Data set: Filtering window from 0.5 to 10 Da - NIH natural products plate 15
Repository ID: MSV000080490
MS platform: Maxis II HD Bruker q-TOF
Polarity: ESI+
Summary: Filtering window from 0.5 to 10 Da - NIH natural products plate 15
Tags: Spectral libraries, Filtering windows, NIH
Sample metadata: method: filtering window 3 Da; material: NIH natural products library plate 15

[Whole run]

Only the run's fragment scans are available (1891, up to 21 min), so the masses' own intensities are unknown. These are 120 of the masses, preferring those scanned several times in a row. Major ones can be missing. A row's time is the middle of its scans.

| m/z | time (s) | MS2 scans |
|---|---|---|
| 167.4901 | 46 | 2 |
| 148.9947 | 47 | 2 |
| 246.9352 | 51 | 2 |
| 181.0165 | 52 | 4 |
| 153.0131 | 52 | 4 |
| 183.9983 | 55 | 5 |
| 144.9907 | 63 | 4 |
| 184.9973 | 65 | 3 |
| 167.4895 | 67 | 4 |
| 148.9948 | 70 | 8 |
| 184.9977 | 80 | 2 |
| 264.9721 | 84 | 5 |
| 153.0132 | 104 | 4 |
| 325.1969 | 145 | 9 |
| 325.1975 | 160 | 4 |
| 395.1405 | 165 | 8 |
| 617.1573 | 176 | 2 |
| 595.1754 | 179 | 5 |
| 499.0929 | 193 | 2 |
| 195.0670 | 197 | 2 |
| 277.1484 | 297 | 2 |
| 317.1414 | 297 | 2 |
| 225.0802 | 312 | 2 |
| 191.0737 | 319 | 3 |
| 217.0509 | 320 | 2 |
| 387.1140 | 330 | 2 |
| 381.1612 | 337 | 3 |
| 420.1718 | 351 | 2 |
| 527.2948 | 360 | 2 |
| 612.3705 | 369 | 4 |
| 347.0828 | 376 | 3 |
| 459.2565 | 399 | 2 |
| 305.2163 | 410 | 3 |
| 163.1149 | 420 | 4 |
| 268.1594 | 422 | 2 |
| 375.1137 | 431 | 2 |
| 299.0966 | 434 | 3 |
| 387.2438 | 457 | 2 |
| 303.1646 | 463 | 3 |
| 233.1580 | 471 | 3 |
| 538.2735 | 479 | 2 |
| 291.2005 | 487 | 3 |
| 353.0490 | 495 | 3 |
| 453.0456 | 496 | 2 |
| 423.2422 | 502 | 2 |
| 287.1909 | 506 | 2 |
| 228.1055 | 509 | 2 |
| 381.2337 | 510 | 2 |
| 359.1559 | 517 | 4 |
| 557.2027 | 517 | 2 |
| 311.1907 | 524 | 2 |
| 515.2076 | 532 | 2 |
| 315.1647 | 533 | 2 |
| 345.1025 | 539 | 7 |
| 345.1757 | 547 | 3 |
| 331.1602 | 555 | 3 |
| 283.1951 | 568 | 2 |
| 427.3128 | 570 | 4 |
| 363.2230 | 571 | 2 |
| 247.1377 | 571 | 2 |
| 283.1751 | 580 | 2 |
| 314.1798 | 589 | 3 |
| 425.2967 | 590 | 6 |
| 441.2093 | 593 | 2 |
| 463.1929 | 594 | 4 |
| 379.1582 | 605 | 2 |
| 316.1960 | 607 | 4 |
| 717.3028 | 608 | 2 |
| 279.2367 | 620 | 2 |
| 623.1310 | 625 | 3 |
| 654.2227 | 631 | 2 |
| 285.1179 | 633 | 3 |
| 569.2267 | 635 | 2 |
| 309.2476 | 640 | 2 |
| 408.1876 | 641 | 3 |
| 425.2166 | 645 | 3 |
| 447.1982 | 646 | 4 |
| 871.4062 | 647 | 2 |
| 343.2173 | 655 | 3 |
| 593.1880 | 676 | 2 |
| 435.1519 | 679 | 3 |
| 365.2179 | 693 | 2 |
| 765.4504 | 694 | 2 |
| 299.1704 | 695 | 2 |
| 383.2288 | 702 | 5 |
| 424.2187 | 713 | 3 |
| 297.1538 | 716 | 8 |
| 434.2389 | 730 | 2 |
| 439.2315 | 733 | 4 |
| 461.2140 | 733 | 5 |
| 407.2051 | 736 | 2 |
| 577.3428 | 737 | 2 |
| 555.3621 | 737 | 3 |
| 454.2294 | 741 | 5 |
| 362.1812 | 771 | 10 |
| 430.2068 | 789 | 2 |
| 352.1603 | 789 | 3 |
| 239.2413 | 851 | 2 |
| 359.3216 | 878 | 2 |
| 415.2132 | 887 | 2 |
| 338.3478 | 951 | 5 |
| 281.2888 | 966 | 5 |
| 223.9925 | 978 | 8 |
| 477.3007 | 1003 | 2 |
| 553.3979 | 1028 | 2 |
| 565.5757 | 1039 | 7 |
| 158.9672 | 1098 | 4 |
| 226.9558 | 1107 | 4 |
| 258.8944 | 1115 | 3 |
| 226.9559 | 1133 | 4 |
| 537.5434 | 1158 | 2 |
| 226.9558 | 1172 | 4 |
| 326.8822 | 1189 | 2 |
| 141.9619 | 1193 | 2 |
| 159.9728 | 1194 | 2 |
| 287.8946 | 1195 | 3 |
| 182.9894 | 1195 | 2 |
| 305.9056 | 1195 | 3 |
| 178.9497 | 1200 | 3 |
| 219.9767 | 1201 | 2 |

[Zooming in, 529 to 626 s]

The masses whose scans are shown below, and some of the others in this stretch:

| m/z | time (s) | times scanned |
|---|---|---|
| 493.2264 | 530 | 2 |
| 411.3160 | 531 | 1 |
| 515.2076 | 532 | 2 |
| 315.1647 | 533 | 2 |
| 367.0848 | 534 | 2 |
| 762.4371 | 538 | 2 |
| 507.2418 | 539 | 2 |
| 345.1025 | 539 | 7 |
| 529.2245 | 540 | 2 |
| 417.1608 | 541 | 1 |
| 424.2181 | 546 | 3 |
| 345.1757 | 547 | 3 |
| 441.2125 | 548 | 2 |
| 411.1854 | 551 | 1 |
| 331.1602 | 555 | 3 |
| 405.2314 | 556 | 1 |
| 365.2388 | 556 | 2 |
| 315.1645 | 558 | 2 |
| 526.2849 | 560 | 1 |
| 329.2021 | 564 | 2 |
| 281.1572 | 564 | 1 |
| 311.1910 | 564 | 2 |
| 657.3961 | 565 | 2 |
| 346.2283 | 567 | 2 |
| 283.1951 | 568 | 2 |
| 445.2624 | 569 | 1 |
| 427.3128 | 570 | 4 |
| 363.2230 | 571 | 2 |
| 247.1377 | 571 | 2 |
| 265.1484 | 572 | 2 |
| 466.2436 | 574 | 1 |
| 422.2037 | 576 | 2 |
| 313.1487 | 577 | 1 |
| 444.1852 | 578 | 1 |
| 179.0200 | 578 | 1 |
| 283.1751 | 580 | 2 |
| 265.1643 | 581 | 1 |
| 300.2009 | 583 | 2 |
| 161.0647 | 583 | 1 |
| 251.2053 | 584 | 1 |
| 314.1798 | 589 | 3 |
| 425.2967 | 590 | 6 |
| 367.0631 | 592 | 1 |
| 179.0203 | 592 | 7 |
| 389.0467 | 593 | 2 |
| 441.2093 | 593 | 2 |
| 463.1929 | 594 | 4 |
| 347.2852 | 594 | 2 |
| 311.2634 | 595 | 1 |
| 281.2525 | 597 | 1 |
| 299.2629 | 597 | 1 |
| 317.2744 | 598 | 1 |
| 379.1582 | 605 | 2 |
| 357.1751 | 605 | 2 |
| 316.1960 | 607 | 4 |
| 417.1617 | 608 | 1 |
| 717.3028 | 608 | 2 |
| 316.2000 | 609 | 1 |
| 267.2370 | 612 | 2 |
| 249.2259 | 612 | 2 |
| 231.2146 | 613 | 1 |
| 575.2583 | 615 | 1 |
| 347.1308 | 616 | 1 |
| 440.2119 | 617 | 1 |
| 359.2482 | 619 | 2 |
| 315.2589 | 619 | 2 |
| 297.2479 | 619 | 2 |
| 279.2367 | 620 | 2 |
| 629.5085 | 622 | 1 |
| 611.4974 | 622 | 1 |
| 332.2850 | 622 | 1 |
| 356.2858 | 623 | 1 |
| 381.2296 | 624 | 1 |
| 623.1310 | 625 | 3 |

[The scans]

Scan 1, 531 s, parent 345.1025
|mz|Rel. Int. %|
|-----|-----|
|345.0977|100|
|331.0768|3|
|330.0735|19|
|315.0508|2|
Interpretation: Best ion formula, uncertain: C18H17O7+.
Fragment ions: 345.0977 precursor; 315.0508 C16H11O7+ (loss of C2H6)
Chance of each structure for C18H16O7 [M+H]+: Cirsilineol, COc1cc(-c2cc(=O)c3c(O)c(OC)c(OC)cc3o2)ccc1O: 12%; Eupatorin, COc1ccc(-c2cc(=O)c3c(O)c(OC)c(OC)cc3o2)cc1O: 7%; Ayanin, COc1cc(O)c2c(=O)c(OC)c(-c3ccc(OC)c(O)c3)oc2c1: 6%; Eupatilin, COc1ccc(-c2cc(=O)c3c(O)c(OC)c(O)cc3o2)cc1OC: 4%; Pachypodol, COc1cc(O)c2c(=O)c(OC)c(-c3ccc(O)c(OC)c3)oc2c1: 4%; not listed: 67%

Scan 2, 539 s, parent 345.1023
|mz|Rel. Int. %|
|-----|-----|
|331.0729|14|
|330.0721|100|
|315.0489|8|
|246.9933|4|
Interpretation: Best ion formula, uncertain: C18H17O7+.
Fragment ions: 315.0489 C16H11O7+ (loss of C2H6)
Chance of each structure for C18H16O7 [M+H]+: Cirsilineol, COc1cc(-c2cc(=O)c3c(O)c(OC)c(OC)cc3o2)ccc1O: 12%; Eupatorin, COc1ccc(-c2cc(=O)c3c(O)c(OC)c(OC)cc3o2)cc1O: 7%; Ayanin, COc1cc(O)c2c(=O)c(OC)c(-c3ccc(OC)c(O)c3)oc2c1: 6%; Eupatilin, COc1ccc(-c2cc(=O)c3c(O)c(OC)c(O)cc3o2)cc1OC: 4%; Pachypodol, COc1cc(O)c2c(=O)c(OC)c(-c3ccc(O)c(OC)c3)oc2c1: 4%; not listed: 67%

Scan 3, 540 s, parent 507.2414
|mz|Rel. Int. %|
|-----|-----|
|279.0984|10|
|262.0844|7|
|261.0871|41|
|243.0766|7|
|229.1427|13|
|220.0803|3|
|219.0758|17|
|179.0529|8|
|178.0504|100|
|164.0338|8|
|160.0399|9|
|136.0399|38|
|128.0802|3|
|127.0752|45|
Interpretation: C25H35N2O9+; most likely C25H34N2O9 as [M+H]+. No structure assigned.
Fragment ions: 279.0984 C13H15N2O5+; 261.0871 C13H13N2O4+; 243.0766 C13H11N2O3+; 229.1427 C12H21O4+; 219.0758 C11H11N2O3+; 178.0504 C9H8NO3+; 164.0338 C8H6NO3+; 160.0399 C9H6NO2+; 136.0399 C7H6NO2+; 127.0752 C7H11O2+
Chance of each structure for C25H34N2O9 [M+H]+: CCC(C)C(=O)OC1C(C)OC(=O)C(NC(=O)c2cccc(NC(C)=O)c2O)C(C)OC(=O)C1CC (in silico): 11%; CCC1C(=O)OC(C)C(NC(=O)c2cccc(NC(C)=O)c2O)C(=O)OC(C)C1OC(=O)CC(C)C (in silico): 9%; not listed: 80%

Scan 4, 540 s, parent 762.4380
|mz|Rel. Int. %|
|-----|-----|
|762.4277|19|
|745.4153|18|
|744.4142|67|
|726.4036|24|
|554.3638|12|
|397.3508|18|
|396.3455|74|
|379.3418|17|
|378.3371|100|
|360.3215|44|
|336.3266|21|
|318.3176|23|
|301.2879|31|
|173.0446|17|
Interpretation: No confident match or formula.

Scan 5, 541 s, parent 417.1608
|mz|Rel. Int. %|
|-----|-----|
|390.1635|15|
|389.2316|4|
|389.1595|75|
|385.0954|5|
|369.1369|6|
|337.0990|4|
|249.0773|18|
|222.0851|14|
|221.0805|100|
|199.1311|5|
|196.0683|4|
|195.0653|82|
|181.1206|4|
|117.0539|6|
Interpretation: Best ion formula, uncertain: C22H25O8+.
Fragment ions: 389.1595 C21H25O7+ (loss of CO); 369.1369 C21H21O6+ (loss of CH4O2); 249.0773 C13H13O5+; 221.0805 C12H13O4+; 195.0653 C10H11O4+; 117.0539 C5H9O3+

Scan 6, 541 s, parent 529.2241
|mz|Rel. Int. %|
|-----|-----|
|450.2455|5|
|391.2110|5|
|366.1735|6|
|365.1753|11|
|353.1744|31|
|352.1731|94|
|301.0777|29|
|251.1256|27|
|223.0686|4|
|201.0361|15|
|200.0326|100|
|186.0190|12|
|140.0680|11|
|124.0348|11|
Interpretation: Appears at about the same time as scan 3, and the two masses fit one molecule, C25H34N2O9, as [M+H]+ there and [M+Na]+ here. The ion is then C25H34N2NaO9+.
Fragment ions: 352.1731 C16H27NNaO6+; 223.0686 C8H12N2NaO4+; 200.0326 C9H7NNaO3+; 140.0680 C5H11NNaO2+
Chance of each structure for C25H34N2O9 [M+Na]+: CCC(C)C(=O)OC1C(C)OC(=O)C(NC(=O)c2cccc(NC(C)=O)c2O)C(C)OC(=O)C1CC (in silico): 10%; CCC1C(=O)OC(C)C(NC(=O)c2cccc(NC(C)=O)c2O)C(=O)OC(C)C1OC(=O)CC(C)C (in silico): 10%; not listed: 80%

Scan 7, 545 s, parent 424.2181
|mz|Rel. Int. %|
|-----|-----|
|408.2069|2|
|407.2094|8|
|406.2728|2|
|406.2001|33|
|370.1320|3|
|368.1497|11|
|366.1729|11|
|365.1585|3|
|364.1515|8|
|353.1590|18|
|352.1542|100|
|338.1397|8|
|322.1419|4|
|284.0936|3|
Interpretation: C25H30NO5+; most likely C25H29NO5 as [M+H]+. No structure assigned. Class: Quinolines and derivatives.
Fragment ions: 406.2001 C25H28NO4+ (loss of H2O); 368.1497 C21H22NO5+ (loss of C4H8); 366.1729 C22H24NO4+ (loss of C3H6O); 352.1542 C21H22NO4+ (loss of C4H8O); 338.1397 C20H20NO4+ (loss of C5H10O)

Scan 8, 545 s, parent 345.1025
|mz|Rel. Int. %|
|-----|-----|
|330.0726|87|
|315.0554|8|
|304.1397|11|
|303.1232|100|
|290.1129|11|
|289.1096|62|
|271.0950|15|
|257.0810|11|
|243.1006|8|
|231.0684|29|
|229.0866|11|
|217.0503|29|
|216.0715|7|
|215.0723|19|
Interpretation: C18H17O7+; most likely C18H16O7 as [M+H]+. No structure assigned.
Fragment ions: 289.1096 C16H17O5+ (loss of C2O2); 271.0950 C16H15O4+ (loss of C2H2O3); 257.0810 C15H13O4+ (loss of C3H4O3); 243.1006 C15H15O3+; 229.0866 C14H13O3+; 217.0503 C12H9O4+; 215.0723 C13H11O3+

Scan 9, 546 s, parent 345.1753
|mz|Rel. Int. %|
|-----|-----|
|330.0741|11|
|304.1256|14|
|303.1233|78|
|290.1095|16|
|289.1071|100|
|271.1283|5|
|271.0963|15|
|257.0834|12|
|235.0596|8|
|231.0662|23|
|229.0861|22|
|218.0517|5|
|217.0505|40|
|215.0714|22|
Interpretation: Best ion formula, uncertain: C20H25O5+.
Fragment ions: 303.1233 C17H19O5+ (loss of C3H6); 289.1071 C16H17O5+ (loss of C4H8); 271.0963 C16H15O4+ (loss of C4H10O); 257.0834 C15H13O4+ (loss of C5H12O); 235.0596 C12H11O5+; 231.0662 C13H11O4+; 229.0861 C14H13O3+; 217.0505 C12H9O4+; 215.0714 C13H11O3+

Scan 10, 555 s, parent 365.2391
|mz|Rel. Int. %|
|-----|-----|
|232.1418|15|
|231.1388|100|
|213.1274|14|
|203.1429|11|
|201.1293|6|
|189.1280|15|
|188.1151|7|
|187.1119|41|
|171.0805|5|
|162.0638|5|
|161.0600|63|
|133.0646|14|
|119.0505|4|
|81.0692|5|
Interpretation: Ranked ion formulas (unconfirmed): C19H33N4OS+ 0.11.

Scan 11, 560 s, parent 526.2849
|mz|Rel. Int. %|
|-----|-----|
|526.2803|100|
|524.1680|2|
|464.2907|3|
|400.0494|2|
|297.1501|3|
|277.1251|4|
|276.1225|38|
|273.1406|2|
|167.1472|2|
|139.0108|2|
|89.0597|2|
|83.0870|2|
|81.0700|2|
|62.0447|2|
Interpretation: By mass alone: 89.0597 C4H9O2+, 83.0870 C6H11+, 81.0700 C6H9+.

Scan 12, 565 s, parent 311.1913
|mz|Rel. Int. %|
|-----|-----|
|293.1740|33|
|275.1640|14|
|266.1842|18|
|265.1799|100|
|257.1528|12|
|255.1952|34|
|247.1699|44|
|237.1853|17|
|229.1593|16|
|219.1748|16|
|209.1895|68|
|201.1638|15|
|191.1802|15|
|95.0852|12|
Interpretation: Not annotated.

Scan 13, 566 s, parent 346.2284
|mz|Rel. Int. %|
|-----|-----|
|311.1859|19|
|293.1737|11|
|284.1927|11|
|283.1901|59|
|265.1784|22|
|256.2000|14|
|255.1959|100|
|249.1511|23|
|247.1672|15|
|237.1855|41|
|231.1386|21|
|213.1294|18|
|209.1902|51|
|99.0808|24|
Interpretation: No annotation.

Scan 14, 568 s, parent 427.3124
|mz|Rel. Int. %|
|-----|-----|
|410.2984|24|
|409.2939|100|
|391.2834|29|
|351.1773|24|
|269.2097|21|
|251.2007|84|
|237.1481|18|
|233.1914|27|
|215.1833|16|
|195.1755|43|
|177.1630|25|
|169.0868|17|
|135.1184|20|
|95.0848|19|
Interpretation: Ion formula C24H43O6+; adduct and structure open.
Fragment ions: 409.2939 C24H41O5+ (loss of H2O); 391.2834 C24H39O4+ (loss of 2 H2O); 269.2097 C16H29O3+; 251.2007 C16H27O2+; 237.1481 C14H21O3+; 233.1914 C16H25O+; 195.1755 C13H23O+; 177.1630 C13H21+; 169.0868 C9H13O3+; 135.1184 C10H15+; 95.0848 C7H11+

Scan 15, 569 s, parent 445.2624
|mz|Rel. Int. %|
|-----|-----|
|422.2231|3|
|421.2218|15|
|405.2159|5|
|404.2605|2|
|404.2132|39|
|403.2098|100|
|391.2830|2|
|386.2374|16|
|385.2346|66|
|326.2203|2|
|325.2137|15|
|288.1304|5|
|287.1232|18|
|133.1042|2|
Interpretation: C24H38NaO6+; most likely C24H38O6 as [M+Na]+. No structure assigned.
Fragment ions: 403.2098 C21H32NaO6+ (loss of C3H6); 385.2346 C22H34NaO4+ (loss of C2H4O2); 325.2137 C20H30NaO2+

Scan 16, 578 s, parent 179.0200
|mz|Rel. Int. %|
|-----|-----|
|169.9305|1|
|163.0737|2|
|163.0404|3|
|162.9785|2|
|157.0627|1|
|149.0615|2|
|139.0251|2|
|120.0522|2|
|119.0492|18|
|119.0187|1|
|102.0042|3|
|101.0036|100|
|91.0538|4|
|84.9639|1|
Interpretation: Ion formula C4H12NaO2S2+; adduct and structure open.
Fragment ions: 101.0036 C2H6NaOS+ (loss of C2H6OS)

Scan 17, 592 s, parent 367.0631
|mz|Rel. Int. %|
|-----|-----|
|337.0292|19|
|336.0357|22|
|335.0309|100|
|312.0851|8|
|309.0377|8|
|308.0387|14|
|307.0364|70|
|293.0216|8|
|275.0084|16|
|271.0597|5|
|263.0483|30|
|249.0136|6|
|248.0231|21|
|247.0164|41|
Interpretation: C17H16ClO7+; most likely C17H15ClO7 as [M+H]+. No structure assigned.
Fragment ions: 335.0309 C16H12ClO6+ (loss of CH4O); 307.0364 C15H12ClO5+ (loss of C2H4O2); 293.0216 C14H10ClO5+ (loss of C3H6O2); 271.0597 C15H11O5+ (loss of C2H5ClO2); 263.0483 C14H12ClO3+; 247.0164 C13H8ClO3+

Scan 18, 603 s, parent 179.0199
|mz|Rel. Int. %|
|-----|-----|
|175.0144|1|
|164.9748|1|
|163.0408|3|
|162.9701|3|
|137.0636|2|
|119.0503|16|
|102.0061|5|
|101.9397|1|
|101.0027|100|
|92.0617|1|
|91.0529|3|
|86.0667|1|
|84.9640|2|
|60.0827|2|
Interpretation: Ion formula C4H12NaO2S2+; adduct and structure open.
Fragment ions: 101.0027 C2H6NaOS+ (loss of C2H6OS)

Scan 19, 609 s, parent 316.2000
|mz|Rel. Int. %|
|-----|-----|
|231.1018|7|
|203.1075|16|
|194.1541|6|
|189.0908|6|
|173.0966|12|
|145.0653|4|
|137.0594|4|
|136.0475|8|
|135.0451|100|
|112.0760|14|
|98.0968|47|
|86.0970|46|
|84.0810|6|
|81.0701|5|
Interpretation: By mass alone: 98.0968 C6H12N+, 86.0970 C5H12N+, 84.0810 C5H10N+. Often a marker: 86.0970 (leucine or isoleucine immonium); isomers are possible.

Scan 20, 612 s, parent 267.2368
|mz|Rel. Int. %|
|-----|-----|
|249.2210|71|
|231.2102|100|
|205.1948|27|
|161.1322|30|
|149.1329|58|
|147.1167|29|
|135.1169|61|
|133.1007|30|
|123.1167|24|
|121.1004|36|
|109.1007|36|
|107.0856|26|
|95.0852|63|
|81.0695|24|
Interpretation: Not annotated.

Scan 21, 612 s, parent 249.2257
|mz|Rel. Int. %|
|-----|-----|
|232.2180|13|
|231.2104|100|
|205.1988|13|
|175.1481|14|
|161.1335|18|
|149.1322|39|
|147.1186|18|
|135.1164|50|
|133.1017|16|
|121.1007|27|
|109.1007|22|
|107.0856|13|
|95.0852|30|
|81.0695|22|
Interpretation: No confident match or formula.

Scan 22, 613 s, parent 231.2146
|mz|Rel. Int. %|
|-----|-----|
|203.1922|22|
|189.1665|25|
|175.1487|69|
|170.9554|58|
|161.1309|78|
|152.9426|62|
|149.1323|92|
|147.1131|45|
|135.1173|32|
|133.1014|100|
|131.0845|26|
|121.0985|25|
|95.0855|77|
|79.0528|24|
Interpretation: Mass differences fit C3H6 to 189.1665.

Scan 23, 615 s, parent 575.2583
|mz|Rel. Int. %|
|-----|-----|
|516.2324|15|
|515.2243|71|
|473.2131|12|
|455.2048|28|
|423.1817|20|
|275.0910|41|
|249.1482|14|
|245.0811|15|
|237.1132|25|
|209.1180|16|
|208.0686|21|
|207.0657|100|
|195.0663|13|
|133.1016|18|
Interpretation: Level 4: C33H35FN2O6 | [M+H]+.
Fragment ions: 515.2243 C32H32FO5+ (loss of CH4N2O); 455.2048 C30H28FO3+; 423.1817 C25H27O6+

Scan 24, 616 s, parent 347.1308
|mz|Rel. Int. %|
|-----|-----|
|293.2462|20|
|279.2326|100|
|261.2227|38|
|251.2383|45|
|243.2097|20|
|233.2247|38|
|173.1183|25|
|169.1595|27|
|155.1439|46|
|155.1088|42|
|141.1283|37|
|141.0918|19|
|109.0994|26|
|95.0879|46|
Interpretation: Not annotated.

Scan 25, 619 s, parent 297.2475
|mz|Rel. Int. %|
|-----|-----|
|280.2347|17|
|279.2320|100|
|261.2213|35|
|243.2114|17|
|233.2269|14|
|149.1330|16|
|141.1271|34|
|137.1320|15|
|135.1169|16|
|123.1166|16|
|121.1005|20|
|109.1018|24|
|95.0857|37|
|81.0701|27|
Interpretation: By mass alone: 95.0857 C7H11+, 81.0701 C6H9+.

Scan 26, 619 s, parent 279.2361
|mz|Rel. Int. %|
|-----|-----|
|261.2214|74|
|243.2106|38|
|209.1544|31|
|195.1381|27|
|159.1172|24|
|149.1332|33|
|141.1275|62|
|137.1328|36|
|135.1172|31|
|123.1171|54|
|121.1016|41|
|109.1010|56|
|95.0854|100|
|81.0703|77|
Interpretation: Best ion formula, uncertain: C18H31O2+.
Fragment ions: 261.2214 C18H29O+ (loss of H2O); 243.2106 C18H27+ (loss of 2 H2O); 209.1544 C13H21O2+ (loss of C5H10); 195.1381 C12H19O2+ (loss of C6H12); 149.1332 C11H17+; 141.1275 C9H17O+; 137.1328 C10H17+; 135.1172 C10H15+; 123.1171 C9H15+; 121.1016 C9H13+; 109.1010 C8H13+; 95.0854 C7H11+; 81.0703 C6H9+

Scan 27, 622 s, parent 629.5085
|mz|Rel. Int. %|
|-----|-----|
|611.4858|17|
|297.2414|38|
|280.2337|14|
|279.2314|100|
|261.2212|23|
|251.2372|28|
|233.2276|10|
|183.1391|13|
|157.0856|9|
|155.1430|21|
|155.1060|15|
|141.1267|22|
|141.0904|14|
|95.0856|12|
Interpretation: By mass alone: 95.0856 C7H11+.

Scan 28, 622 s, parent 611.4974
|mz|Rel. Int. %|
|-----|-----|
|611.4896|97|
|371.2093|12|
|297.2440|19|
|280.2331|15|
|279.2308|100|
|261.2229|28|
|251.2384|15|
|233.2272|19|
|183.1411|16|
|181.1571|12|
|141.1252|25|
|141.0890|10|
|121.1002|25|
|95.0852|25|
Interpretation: Unassigned.

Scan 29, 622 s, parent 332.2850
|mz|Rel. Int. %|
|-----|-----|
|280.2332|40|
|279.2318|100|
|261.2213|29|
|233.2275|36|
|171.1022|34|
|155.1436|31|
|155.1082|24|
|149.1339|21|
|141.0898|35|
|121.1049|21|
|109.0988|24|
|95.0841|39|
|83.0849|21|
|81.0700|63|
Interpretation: By mass alone: 83.0849 C6H11+, 81.0700 C6H9+.

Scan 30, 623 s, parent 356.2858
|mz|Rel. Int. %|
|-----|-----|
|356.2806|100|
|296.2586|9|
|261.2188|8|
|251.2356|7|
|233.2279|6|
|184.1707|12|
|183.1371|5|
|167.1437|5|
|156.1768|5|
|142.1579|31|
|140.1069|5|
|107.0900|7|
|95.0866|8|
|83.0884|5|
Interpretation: By mass alone: 95.0866 C7H11+.

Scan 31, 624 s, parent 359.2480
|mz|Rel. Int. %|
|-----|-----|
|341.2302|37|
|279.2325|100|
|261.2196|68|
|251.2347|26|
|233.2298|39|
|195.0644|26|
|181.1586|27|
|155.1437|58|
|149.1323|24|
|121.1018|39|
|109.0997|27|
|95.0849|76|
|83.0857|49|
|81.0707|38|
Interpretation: Best ion formula, uncertain: C19H35O6+. This scan alone may not settle the call.
Fragment ions: 279.2325 C18H31O2+ (loss of CH4O4); 195.0644 C10H11O4+; 181.1586 C12H21O+; 155.1437 C10H19O+; 149.1323 C11H17+; 121.1018 C9H13+; 95.0849 C7H11+; 83.0857 C6H11+; 81.0707 C6H9+

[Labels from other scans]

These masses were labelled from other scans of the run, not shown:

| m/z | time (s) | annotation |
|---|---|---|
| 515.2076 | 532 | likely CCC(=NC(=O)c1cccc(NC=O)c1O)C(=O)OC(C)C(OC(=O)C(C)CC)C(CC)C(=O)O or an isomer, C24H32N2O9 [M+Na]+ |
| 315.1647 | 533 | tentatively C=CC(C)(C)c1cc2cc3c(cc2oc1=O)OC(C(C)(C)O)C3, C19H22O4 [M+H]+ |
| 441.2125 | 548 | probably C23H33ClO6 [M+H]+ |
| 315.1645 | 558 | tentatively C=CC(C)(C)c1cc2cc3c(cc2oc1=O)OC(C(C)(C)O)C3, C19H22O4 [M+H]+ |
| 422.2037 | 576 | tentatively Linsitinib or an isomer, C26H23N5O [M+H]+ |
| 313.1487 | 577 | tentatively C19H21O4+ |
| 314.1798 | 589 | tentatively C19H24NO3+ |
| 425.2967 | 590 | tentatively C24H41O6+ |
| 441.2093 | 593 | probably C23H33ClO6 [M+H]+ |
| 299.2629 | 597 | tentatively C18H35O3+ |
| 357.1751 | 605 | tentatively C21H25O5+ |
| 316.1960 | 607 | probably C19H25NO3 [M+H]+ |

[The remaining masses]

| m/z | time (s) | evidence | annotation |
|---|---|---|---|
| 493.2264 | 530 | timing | probably [M+H]+ of the molecule that gives 515.2076 (C24H32N2O9) |
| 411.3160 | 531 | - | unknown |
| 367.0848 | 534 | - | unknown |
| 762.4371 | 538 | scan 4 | unknown |
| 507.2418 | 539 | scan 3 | probably C25H34N2O9 [M+H]+ |
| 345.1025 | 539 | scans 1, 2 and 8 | probably C18H16O7 [M+H]+ |
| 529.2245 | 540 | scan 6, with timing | probably [M+Na]+ of the molecule that gives 507.2418 (C25H34N2O9) |
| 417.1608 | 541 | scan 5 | tentatively C22H25O8+ |
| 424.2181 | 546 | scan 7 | probably C25H29NO5 [M+H]+ |
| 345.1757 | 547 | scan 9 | tentatively C20H25O5+ |
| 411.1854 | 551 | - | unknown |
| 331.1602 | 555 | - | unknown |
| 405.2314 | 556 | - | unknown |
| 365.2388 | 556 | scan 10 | unknown |
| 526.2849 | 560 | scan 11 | unknown |
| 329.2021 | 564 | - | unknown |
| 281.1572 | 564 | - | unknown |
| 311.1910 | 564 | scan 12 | unknown |
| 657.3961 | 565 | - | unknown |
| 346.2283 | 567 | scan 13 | unknown |
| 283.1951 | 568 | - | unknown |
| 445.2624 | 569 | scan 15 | probably C24H38O6 [M+Na]+ |
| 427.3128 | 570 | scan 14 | C24H43O6+ |
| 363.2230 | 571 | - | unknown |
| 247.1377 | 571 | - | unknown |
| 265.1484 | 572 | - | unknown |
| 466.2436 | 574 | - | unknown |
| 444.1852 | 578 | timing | probably [M+Na]+ of the molecule that gives 422.2037 (tentatively Linsitinib or an isomer) |
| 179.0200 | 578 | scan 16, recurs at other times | C4H12NaO2S2+ (perhaps background, or a peak's tail) |
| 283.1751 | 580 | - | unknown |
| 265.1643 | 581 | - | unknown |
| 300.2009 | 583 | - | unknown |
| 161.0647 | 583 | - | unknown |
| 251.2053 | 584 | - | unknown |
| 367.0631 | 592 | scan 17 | probably C17H15ClO7 [M+H]+ |
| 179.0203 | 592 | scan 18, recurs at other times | C4H12NaO2S2+ (perhaps background, or a peak's tail) |
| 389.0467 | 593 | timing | probably [M+Na]+ of the molecule that gives 367.0631 (C17H15ClO7) |
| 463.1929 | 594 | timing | probably [M+Na]+ of the molecule that gives 441.2093 (C23H33ClO6) |
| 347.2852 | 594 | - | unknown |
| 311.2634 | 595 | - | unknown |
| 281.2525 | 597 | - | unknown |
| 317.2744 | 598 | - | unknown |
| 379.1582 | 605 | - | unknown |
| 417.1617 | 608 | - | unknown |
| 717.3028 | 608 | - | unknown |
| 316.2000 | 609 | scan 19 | unknown |
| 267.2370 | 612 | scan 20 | unknown |
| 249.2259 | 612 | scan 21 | unknown |
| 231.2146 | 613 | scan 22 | unknown |
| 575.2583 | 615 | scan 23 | probably C33H35FN2O6 [M+H]+ |
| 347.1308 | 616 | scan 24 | unknown |
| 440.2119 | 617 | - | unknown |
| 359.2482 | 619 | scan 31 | tentatively C19H35O6+ |
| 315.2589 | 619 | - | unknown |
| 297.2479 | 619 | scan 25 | unknown |
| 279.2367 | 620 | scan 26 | tentatively C18H31O2+ |
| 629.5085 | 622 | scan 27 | unknown |
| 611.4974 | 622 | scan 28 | unknown |
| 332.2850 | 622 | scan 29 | unknown |
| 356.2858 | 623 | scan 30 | unknown |
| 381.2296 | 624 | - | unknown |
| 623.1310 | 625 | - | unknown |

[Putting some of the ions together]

- At 532 s, 2 masses probably come from one molecule, likely CCC(=NC(=O)c1cccc(NC=O)c1O)C(=O)OC(C)C(OC(=O)C(C)CC)C(CC)C(=O)O or an isomer (C24H32N2O9): 515.2076 [M+Na]+ and 493.2264 [M+H]+.
- At 539 s, 2 masses probably come from one molecule, C25H34N2O9: 507.2418 [M+H]+ and 529.2245 [M+Na]+.
- At 576 s, 2 masses probably come from one molecule, tentatively Linsitinib or an isomer (C26H23N5O): 422.2037 [M+H]+ and 444.1852 [M+Na]+.
- At 592 s, 2 masses probably come from one molecule, C17H15ClO7: 367.0631 [M+H]+ and 389.0467 [M+Na]+.
- At 593 s, 2 masses probably come from one molecule, C23H33ClO6: 441.2093 [M+H]+ and 463.1929 [M+Na]+.